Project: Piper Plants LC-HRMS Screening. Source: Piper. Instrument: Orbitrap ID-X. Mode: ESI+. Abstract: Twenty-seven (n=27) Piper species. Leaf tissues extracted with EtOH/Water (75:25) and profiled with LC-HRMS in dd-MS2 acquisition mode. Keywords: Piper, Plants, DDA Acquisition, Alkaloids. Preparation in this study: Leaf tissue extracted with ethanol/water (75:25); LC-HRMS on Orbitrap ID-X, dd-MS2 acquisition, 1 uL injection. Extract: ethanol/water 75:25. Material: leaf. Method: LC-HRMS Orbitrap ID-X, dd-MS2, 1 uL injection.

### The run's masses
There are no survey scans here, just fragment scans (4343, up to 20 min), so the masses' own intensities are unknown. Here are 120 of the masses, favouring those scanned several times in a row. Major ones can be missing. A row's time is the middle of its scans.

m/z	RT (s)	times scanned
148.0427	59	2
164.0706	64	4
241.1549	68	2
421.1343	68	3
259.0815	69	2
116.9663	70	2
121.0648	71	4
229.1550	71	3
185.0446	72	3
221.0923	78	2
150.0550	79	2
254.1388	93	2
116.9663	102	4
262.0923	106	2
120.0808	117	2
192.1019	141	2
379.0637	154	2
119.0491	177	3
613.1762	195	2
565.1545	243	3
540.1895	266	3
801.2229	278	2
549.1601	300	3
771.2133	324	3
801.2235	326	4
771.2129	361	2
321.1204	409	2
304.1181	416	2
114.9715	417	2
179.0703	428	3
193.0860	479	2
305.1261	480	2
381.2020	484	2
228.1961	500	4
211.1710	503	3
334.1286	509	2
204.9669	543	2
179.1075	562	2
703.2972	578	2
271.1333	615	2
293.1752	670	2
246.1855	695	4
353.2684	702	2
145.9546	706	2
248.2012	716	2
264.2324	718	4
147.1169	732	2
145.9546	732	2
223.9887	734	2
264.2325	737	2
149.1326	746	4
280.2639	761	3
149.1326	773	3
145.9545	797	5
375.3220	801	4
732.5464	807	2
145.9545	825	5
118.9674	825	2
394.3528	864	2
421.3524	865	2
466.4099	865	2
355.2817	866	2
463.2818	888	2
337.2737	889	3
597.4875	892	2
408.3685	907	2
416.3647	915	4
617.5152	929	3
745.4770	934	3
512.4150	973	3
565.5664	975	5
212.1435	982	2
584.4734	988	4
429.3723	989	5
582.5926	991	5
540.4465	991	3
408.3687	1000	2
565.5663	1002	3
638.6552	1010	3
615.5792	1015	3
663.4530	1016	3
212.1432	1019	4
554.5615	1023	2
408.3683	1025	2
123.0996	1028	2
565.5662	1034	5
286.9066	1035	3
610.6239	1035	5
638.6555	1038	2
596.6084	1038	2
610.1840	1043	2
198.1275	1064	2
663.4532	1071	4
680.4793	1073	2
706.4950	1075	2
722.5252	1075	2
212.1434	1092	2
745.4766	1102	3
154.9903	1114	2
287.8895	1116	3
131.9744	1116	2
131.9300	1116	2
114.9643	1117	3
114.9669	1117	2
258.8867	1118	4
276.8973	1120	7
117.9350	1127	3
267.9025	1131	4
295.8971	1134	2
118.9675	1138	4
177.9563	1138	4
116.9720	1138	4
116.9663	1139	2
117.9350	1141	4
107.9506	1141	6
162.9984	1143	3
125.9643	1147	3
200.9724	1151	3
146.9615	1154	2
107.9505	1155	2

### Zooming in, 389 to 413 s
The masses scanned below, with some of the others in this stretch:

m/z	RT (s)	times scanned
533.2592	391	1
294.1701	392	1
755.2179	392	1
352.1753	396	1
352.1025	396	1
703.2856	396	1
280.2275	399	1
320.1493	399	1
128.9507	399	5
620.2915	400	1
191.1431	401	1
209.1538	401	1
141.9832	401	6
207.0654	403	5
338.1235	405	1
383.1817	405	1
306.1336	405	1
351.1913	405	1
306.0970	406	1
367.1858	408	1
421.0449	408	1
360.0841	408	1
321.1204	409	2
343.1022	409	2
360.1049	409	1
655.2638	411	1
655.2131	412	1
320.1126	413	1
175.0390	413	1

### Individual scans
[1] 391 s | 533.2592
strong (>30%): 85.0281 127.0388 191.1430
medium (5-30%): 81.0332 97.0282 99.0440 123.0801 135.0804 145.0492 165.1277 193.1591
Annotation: The ion is C25H41O12+. Estimated probability 0.98.
Peaks: m/z 81.0332 C5H5O+; m/z 85.0281 C4H5O2+; m/z 97.0282 C5H5O2+; m/z 99.0440 C5H7O2+; m/z 123.0801 C8H11O+; m/z 127.0388 C6H7O3+; m/z 135.0804 C9H11O+; m/z 145.0492 C6H9O4+; m/z 165.1277 C11H17O+; m/z 191.1430 C13H19O+; m/z 193.1591 C13H21O+

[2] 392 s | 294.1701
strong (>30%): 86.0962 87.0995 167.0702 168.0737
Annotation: Ion formula probably C16H24NO4+. Estimated probability 0.83.
Peaks: m/z 86.0962 C5H12N+; m/z 167.0702 C9H11O3+

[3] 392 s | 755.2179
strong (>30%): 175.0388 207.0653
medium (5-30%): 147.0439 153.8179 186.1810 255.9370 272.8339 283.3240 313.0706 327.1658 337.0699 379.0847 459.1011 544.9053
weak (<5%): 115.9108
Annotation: C37H39O17+; most likely C37H38O17 as [M+H]+. No structure assigned. Estimated probability 0.95. Likely class: Flavonoids.
Peaks: m/z 147.0439 C9H7O2+; m/z 175.0388 C10H7O3+; m/z 207.0653 C11H11O4+; m/z 313.0706 C17H13O6+; m/z 337.0699 C19H13O6+

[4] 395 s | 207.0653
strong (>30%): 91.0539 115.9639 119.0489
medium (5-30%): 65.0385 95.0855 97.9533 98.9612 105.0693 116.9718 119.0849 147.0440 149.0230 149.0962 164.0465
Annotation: The ion is C11H11O4+. Estimated probability 1.00.
Peaks: m/z 65.0385 C5H5+; m/z 91.0539 C7H7+; m/z 105.0693 C8H9+; m/z 119.0489 C8H7O+ (C3H4O3 lost); m/z 119.0849 C9H11+ (C2O4 lost); m/z 147.0440 C9H7O2+ (C2H4O2 lost); m/z 149.0230 C8H5O3+ (C3H6O lost)

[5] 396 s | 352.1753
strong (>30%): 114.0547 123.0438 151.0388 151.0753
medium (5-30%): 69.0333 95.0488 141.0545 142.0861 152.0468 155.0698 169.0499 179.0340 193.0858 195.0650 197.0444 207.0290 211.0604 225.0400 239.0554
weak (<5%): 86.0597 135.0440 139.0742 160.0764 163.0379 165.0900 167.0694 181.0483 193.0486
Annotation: C18H26NO6+; most likely C18H25NO6 as [M+H]+. No structure assigned. Estimated probability 0.92.
Peaks: m/z 69.0333 C4H5O+; m/z 86.0597 C4H8NO+; m/z 95.0488 C6H7O+; m/z 114.0547 C5H8NO2+; m/z 123.0438 C7H7O2+; m/z 135.0440 C8H7O2+; m/z 141.0545 C7H9O3+; m/z 142.0861 C7H12NO2+; m/z 151.0388 C8H7O3+; m/z 151.0753 C9H11O2+; m/z 155.0698 C8H11O3+; m/z 163.0379 C9H7O3+; m/z 167.0694 C9H11O3+; m/z 169.0499 C8H9O4+; m/z 179.0340 C9H7O4+; m/z 193.0486 C10H9O4+; m/z 193.0858 C11H13O3+; m/z 195.0650 C10H11O4+; m/z 197.0444 C9H9O5+; m/z 207.0290 C10H7O5+; m/z 211.0604 C10H11O5+; m/z 239.0554 C11H11O6+

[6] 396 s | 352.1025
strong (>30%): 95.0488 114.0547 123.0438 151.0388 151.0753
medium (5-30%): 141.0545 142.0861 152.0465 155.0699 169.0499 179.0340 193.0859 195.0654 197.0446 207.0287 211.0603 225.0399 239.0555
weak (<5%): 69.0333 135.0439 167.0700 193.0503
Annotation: The ion is C16H18NO8+. Estimated probability 0.98.
Peaks: m/z 69.0333 C4H5O+; m/z 95.0488 C6H7O+; m/z 114.0547 C5H8NO2+; m/z 123.0438 C7H7O2+; m/z 141.0545 C7H9O3+; m/z 142.0861 C7H12NO2+; m/z 151.0388 C8H7O3+; m/z 151.0753 C9H11O2+; m/z 152.0465 C8H8O3+•; m/z 155.0699 C8H11O3+; m/z 169.0499 C8H9O4+; m/z 179.0340 C9H7O4+; m/z 193.0859 C11H13O3+; m/z 195.0654 C10H11O4+; m/z 197.0446 C9H9O5+; m/z 207.0287 C10H7O5+; m/z 211.0603 C10H11O5+; m/z 225.0399 C10H9O6+; m/z 239.0555 C11H11O6+

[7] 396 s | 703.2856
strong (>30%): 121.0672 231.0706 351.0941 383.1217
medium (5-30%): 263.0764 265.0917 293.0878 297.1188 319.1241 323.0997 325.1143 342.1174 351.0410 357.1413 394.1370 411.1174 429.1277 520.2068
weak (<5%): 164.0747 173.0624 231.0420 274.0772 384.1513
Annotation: C38H43N2O11+; most likely C38H42N2O11 as [M+H]+. No structure assigned. Estimated probability 0.85. Likely class: Aryltetralin lignans. This scan alone may not settle the call.
Peaks: m/z 231.0706 C6H15O9+; m/z 263.0764 C10H15O8+; m/z 265.0917 C10H17O8+; m/z 293.0878 C14H15NO6+•; m/z 319.1241 C10H23O11+; m/z 325.1143 C15H19NO7+•; m/z 342.1174 C15H20NO8+; m/z 351.0941 C16H17NO8+•; m/z 383.1217 C20H19N2O6+; m/z 411.1174 C21H19N2O7+; m/z 429.1277 C21H21N2O8+

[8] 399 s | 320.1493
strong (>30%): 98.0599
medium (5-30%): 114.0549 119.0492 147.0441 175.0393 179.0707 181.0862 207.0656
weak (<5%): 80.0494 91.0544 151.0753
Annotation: The ion is C17H22NO5+. Estimated probability 0.99.
Peaks: m/z 80.0494 C5H6N+; m/z 98.0599 C5H8NO+; m/z 114.0549 C5H8NO2+; m/z 119.0492 C8H7O+; m/z 147.0441 C9H7O2+; m/z 175.0393 C10H7O3+; m/z 179.0707 C10H11O3+; m/z 181.0862 C10H13O3+; m/z 207.0656 C11H11O4+
Chance of each structure for C17H21NO5 [M+H]+: Dihydropiplartine, COc1cc(CCC(=O)N2CCC=CC2=O)cc(OC)c1OC 0.13; not listed 0.87

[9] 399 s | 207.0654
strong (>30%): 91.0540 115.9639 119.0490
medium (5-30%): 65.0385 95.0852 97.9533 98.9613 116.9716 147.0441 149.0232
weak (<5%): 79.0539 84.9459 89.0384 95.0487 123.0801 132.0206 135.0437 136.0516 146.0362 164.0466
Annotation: Sinapic acid, COc1cc(C=CC(=O)O)cc(OC)c1O; C11H12O5, [M+H-H2O]+. No standard was run. Estimated probability 0.91. Likely class: Cinnamic acids and derivatives.
Peaks: m/z 65.0385 C5H5+; m/z 89.0384 C7H5+; m/z 91.0540 C7H7+ benzyl/tropylium; m/z 95.0487 C6H7O+; m/z 119.0490 C8H7O+ (C3H4O3 lost); m/z 123.0801 C8H11O+ (C3O3 lost); m/z 135.0437 C8H7O2+ (C3H4O2 lost); m/z 147.0441 C9H7O2+ coumaroyl acylium; m/z 149.0232 C8H5O3+ (C3H6O lost)
Chance of each structure for C11H12O5 [M+H-H2O]+: Sinapic acid, COc1cc(C=CC(=O)O)cc(OC)c1O 0.91; not listed 0.09

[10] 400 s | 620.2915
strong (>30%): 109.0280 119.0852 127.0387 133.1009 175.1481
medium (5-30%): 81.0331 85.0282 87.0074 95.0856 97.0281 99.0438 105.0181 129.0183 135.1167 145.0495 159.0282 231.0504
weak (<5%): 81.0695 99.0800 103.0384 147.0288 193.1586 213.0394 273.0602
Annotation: C28H46NO14+; most likely C28H42O14 as [M+NH4]+. No structure assigned. Estimated probability 0.99.
Peaks: m/z 81.0331 C5H5O+; m/z 81.0695 C6H9+; m/z 85.0282 C4H5O2+; m/z 87.0074 C3H3O3+; m/z 95.0856 C7H11+; m/z 97.0281 C5H5O2+; m/z 99.0438 C5H7O2+; m/z 99.0800 C6H11O+; m/z 103.0384 C4H7O3+; m/z 105.0181 C3H5O4+; m/z 109.0280 C6H5O2+; m/z 119.0852 C9H11+; m/z 127.0387 C6H7O3+; m/z 129.0183 C5H5O4+; m/z 133.1009 C10H13+; m/z 135.1167 C10H15+; m/z 145.0495 C6H9O4+; m/z 147.0288 C5H7O5+; m/z 159.0282 C6H7O5+; m/z 175.1481 C13H19+; m/z 193.1586 C13H21O+; m/z 231.0504 C9H11O7+

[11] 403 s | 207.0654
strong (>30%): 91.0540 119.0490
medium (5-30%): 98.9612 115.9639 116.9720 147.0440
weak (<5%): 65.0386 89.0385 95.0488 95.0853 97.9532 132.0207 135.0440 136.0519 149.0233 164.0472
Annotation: Sinapic acid, COc1cc(C=CC(=O)O)cc(OC)c1O or a close isomer (C11H12O5, [M+H-H2O]+). Estimated probability 0.96.
Peaks: m/z 65.0386 C5H5+; m/z 91.0540 C7H7+; m/z 119.0490 C8H7O+ (C3H4O3 lost); m/z 147.0440 C9H7O2+ (C2H4O2 lost)
Chance of each structure for C11H12O5 [M+H-H2O]+: Sinapic acid, COc1cc(C=CC(=O)O)cc(OC)c1O 0.46; not listed 0.54

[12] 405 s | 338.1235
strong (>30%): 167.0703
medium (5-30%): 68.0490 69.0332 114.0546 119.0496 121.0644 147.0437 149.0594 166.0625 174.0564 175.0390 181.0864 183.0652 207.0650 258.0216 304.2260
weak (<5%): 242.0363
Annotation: Ion formula probably C16H20NO7+. Estimated probability 0.83.
Peaks: m/z 68.0490 C4H6N+; m/z 69.0332 C4H5O+; m/z 114.0546 C5H8NO2+; m/z 119.0496 C8H7O+; m/z 121.0644 C8H9O+; m/z 147.0437 C9H7O2+; m/z 149.0594 C9H9O2+; m/z 166.0625 C9H10O3+•; m/z 167.0703 C9H11O3+; m/z 175.0390 C10H7O3+; m/z 181.0864 C10H13O3+; m/z 183.0652 C9H11O4+; m/z 207.0650 C11H11O4+

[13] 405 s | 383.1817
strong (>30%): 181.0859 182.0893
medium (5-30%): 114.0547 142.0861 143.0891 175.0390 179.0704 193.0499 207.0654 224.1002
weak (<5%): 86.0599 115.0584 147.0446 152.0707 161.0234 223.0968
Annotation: Ranked ion formulas (unconfirmed): C18H27N2O7+ 0.67. Under C18H27N2O7+: fragment formulas: 223.0968 C12H15O4+, 207.0654 C11H11O4+, 193.0499 C10H9O4+, 181.0859 C10H13O3+, 179.0704 C10H11O3+, 175.0390 C10H7O3+, 161.0234 C9H5O3+, 147.0446 C9H7O2+, 142.0861 C7H12NO2+, 114.0547 C5H8NO2+.

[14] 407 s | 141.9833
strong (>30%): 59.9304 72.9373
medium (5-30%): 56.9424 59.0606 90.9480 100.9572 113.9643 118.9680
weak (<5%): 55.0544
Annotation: Reads as inorganic or metal-containing ion. Estimated probability 0.80.

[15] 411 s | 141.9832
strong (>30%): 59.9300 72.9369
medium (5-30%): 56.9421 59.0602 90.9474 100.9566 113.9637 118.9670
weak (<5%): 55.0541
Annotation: Reads as inorganic or metal-containing ion. Estimated probability 0.80.

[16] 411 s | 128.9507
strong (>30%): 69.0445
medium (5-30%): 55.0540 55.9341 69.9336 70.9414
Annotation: Unassigned.

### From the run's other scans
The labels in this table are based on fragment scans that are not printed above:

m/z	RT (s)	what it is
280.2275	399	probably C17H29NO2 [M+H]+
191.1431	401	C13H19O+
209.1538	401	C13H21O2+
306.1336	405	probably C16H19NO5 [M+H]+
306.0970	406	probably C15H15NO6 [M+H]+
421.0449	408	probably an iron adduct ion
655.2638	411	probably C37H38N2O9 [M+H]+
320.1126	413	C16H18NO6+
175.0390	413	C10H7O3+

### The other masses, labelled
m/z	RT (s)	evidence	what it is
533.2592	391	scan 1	C25H41O12+
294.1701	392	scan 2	tentatively C16H24NO4+
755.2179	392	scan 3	probably C37H38O17 [M+H]+
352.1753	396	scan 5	probably C18H25NO6 [M+H]+
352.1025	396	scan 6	C16H18NO8+
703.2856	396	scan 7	probably C38H42N2O11 [M+H]+
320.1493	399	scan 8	C17H22NO5+
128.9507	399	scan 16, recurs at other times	no label (perhaps background, or a peak's tail)
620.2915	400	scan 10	probably C28H42O14 [M+NH4]+
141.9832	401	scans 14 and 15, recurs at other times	probably an inorganic or metal-containing ion (perhaps background, or a peak's tail)
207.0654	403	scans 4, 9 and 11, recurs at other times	Sinapic acid, C11H12O5 [M+H-H2O]+ (perhaps background, or a peak's tail)
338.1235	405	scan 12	tentatively C16H20NO7+
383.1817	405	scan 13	no label
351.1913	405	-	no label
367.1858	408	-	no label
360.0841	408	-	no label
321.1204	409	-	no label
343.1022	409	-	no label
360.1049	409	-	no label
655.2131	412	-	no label